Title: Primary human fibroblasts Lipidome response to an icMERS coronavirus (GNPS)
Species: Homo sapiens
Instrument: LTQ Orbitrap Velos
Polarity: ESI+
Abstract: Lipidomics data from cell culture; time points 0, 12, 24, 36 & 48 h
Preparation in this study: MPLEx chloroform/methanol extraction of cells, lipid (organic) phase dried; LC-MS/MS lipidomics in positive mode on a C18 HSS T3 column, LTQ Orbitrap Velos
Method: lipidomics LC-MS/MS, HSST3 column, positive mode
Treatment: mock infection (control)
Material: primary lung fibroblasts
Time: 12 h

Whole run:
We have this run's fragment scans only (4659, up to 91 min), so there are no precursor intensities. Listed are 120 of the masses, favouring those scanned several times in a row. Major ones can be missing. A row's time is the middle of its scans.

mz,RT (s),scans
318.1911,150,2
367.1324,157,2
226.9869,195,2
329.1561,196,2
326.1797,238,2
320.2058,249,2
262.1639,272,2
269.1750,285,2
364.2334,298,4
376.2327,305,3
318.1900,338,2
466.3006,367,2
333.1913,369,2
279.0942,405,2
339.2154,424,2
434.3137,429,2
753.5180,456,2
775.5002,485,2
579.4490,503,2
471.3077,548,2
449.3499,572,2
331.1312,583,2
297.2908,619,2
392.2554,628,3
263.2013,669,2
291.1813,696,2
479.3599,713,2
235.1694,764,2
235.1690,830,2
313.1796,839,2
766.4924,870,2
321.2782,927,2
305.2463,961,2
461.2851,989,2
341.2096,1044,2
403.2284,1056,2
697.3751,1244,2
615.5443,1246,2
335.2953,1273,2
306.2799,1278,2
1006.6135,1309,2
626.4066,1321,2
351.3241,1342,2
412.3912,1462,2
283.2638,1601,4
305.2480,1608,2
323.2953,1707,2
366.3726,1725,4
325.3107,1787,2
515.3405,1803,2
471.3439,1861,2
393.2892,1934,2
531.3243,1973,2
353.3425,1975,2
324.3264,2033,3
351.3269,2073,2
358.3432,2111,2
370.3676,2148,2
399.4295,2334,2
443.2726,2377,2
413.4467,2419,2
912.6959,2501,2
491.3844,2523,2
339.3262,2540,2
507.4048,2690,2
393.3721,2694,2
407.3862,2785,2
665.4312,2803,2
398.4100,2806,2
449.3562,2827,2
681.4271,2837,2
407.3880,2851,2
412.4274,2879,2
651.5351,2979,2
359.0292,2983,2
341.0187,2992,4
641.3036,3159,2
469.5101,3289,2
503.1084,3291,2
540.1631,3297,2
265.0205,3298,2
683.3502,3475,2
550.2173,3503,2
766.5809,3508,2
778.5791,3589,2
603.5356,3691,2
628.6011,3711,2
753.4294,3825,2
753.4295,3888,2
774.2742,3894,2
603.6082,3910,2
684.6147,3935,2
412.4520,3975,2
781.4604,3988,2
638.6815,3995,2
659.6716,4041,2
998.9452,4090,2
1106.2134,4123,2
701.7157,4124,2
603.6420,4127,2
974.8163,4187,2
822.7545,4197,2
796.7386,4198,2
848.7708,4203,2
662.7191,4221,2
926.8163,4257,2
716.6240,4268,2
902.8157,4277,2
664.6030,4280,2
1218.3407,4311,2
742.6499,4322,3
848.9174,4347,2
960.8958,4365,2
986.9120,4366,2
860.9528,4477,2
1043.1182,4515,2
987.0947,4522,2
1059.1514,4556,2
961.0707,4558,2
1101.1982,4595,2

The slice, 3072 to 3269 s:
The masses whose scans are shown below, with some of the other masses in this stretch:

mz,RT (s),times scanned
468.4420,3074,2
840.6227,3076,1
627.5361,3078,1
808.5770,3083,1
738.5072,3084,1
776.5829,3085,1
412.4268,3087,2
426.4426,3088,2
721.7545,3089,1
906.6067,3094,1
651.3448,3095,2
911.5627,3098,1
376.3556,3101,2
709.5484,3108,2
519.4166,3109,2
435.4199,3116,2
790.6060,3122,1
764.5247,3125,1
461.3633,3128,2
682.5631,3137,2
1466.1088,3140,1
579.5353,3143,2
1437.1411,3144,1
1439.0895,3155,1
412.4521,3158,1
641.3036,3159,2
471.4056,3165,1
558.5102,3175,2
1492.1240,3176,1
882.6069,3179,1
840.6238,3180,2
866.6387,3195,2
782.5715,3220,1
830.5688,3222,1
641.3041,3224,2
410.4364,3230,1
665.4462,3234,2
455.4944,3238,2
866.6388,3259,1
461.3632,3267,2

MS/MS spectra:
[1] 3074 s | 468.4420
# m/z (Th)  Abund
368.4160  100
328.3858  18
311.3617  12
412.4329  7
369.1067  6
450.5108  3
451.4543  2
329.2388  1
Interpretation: Composition C29H58NO3+; not identified further. This scan alone may not settle the call. Much of the strong signal is not assigned to this ion.

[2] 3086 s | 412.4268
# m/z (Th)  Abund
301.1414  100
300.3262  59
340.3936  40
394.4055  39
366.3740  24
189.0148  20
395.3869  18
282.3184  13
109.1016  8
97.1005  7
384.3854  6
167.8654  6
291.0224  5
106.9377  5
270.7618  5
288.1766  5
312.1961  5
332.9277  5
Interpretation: Fragments with one fitting formula: 109.1016 C8H13+, 97.1005 C7H13+.

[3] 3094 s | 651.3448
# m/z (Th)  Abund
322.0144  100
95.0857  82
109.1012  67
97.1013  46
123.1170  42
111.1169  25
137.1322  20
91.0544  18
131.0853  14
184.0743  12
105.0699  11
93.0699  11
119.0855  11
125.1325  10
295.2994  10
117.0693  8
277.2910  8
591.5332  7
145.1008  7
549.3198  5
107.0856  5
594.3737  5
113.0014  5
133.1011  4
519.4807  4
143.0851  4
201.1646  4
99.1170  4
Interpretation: Fragments with one fitting formula: 123.1170 C9H15+, 111.1169 C8H15+, 109.1012 C8H13+, 97.1013 C7H13+, 95.0857 C7H11+.

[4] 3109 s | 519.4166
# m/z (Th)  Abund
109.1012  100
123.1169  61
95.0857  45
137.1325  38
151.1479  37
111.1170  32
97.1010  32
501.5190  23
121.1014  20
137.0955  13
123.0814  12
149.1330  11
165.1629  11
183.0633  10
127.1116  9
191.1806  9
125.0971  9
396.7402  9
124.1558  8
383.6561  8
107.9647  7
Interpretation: Fragments with one fitting formula: 151.1479 C11H19+, 137.1325 C10H17+, 123.1169 C9H15+, 109.1012 C8H13+, 95.0857 C7H11+. Tentative formulas, best first: C29H60O5P+ 0.13; C36H55O2+ 0.13.

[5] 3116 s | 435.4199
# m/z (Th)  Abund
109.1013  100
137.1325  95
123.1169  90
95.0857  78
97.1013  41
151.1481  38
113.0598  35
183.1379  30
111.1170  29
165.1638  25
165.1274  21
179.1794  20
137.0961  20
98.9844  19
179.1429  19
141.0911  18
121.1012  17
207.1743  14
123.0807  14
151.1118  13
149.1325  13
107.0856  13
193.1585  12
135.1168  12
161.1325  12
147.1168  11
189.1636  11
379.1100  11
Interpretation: Assigned product ions: 137.1325 C10H17+, 123.1169 C9H15+, 109.1013 C8H13+. Composition C29H55O2+; not identified further.

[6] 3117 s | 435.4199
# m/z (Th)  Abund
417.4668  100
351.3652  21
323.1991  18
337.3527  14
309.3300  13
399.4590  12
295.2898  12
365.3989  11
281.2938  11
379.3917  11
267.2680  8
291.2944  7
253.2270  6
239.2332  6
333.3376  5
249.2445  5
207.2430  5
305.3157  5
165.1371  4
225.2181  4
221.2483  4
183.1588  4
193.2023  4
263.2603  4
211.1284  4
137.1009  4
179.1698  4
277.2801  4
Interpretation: Composition C29H55O2+; not identified further. This scan alone may not settle the call. Much of the strong signal is not assigned to this ion.

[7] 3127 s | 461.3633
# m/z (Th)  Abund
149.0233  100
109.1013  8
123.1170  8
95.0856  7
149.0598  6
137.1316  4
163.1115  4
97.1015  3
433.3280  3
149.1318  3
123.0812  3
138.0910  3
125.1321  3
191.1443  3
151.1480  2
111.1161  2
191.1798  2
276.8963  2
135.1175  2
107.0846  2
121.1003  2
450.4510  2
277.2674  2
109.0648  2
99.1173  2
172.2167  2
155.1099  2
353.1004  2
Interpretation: C29H49O4+; most likely C29H48O4 as [M+H]+. No structure assigned. Likely class: Benzene and substituted derivatives.
Possible structures for C29H48O4 [M+H]+ (probability):
  19% 1-O-decyl 2-O-undecyl benzene-1,2-dicarboxylate, CCCCCCCCCCCOC(=O)c1ccccc1C(=O)OCCCCCCCCCC
  7% 2-henicosoxycarbonylbenzoic acid, CCCCCCCCCCCCCCCCCCCCCOC(=O)c1ccccc1C(=O)O
  3% 1-O-decyl 2-O-(9-methyldecyl) benzene-1,2-dicarboxylate, CCCCCCCCCCOC(=O)c1ccccc1C(=O)OCCCCCCCCC(C)C
  71% something else

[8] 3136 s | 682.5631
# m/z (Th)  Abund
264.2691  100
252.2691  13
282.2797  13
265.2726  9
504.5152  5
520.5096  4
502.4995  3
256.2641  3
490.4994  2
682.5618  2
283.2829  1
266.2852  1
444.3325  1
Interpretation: Assigned product ions: 264.2691 C18H34N+, 252.2691 C17H34N+. Tentatively the lipid HexCer 34:1;O2 (C40H77NO8, [M+H-H2O]+).

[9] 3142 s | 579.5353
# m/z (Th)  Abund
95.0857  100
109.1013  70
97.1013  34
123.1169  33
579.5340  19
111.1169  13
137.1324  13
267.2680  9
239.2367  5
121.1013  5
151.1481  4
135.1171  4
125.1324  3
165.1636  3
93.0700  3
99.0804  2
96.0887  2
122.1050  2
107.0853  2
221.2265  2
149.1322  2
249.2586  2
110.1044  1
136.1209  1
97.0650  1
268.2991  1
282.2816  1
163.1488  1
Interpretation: Ion formula probably C37H71O4+.

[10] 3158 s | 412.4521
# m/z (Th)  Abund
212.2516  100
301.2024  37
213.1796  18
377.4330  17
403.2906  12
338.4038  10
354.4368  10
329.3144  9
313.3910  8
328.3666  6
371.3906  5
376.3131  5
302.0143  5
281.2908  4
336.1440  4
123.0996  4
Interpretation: Ion formula probably C27H58NO+.

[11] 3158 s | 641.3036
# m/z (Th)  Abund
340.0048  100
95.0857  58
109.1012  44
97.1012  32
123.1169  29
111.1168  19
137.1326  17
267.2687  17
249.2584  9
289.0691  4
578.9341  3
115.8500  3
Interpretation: Fragments with one fitting formula: 123.1169 C9H15+, 111.1168 C8H15+, 109.1012 C8H13+, 97.1012 C7H13+, 95.0857 C7H11+.

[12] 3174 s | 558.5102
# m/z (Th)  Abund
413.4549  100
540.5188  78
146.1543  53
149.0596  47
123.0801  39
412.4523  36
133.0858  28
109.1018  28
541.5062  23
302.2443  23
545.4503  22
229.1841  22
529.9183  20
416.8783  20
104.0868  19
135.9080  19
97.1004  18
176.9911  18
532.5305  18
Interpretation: Neutral losses: C6H10O4 to 412.4523. Ion formula probably C33H68NO5+.

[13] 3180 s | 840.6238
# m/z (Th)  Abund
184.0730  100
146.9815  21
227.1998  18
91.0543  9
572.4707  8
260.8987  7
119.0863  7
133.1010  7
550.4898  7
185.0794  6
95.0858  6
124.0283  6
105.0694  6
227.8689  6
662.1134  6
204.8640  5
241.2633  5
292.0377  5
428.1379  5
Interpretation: Fragments with one fitting formula: 133.1010 C10H13+, 119.0863 C9H11+, 105.0694 C8H9+, 95.0858 C7H11+, 91.0543 C7H7+.

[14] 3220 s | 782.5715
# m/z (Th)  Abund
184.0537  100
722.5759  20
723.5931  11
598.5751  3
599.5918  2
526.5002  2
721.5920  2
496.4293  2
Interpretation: Ion formula probably C44H81NO8P+. This scan alone may not settle the call.

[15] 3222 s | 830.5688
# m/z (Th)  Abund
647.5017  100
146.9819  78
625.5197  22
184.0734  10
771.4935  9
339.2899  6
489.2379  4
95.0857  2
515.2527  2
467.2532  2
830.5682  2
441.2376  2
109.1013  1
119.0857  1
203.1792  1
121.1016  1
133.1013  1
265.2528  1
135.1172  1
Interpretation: Assigned product ions: 771.4935 C43H73NaO8P+, 339.2899 C21H39O3+, 146.9819 C2H5NaO4P+. C46H82NNaO8P+; most likely C46H82NO8P as [M+Na]+. No structure assigned. Likely class: Glycerophospholipids.

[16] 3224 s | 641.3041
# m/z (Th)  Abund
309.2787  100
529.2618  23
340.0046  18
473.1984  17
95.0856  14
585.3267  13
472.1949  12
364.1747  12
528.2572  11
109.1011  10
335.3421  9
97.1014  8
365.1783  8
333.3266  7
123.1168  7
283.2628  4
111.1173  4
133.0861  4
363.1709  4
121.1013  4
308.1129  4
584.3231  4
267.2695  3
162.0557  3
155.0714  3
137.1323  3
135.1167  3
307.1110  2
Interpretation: Fragments with one fitting formula: 123.1168 C9H15+, 109.1011 C8H13+, 97.1014 C7H13+, 95.0856 C7H11+.

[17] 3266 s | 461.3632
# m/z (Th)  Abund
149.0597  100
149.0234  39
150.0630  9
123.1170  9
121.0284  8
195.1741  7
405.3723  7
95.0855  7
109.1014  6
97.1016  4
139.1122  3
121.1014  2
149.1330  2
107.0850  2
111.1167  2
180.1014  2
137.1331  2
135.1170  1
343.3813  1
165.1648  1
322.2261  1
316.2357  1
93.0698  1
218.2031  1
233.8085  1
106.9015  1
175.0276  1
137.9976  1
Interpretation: Ion formula probably C29H49O4+. The call may need more than this one scan.

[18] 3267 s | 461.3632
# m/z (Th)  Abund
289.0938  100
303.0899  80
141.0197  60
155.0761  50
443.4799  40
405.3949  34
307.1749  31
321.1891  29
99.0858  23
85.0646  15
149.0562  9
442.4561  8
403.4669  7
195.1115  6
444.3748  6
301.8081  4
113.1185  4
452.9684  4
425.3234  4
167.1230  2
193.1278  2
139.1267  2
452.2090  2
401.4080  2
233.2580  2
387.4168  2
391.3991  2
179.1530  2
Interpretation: Ion formula probably C29H49O4+. This scan alone may not settle the call. Much of the strong signal is not assigned to this ion.

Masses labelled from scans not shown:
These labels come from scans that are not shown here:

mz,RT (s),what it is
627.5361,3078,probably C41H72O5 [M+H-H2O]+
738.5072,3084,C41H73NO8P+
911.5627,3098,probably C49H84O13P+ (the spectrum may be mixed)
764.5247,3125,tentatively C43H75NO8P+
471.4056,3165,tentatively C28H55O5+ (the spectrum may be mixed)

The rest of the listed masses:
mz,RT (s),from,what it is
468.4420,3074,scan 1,probably C29H58NO3+ (the spectrum may be mixed)
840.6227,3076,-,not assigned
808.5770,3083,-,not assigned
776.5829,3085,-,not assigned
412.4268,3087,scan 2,not assigned
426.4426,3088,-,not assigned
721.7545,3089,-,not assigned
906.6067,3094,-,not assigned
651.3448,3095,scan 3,not assigned
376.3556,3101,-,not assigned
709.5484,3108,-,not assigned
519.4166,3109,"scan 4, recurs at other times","not assigned (perhaps background, or a peak's tail)"
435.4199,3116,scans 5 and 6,C29H55O2+
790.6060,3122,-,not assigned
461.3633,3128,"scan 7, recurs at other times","probably C29H48O4 [M+H]+ (perhaps background, or a peak's tail)"
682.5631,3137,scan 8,"tentatively HexCer 34:1;O2, C40H77NO8 [M+H-H2O]+"
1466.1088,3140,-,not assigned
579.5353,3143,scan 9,tentatively C37H71O4+
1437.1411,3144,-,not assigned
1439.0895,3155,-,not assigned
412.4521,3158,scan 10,tentatively C27H58NO+
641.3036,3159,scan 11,not assigned
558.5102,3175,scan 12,tentatively C33H68NO5+
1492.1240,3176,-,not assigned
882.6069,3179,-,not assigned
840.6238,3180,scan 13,not assigned
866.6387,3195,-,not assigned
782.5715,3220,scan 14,tentatively C44H81NO8P+
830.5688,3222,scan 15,probably C46H82NO8P [M+Na]+
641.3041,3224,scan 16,not assigned
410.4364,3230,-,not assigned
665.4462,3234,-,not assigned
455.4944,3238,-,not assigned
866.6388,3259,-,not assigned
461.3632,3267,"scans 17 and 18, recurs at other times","tentatively C29H49O4+ (perhaps background, or a peak's tail)"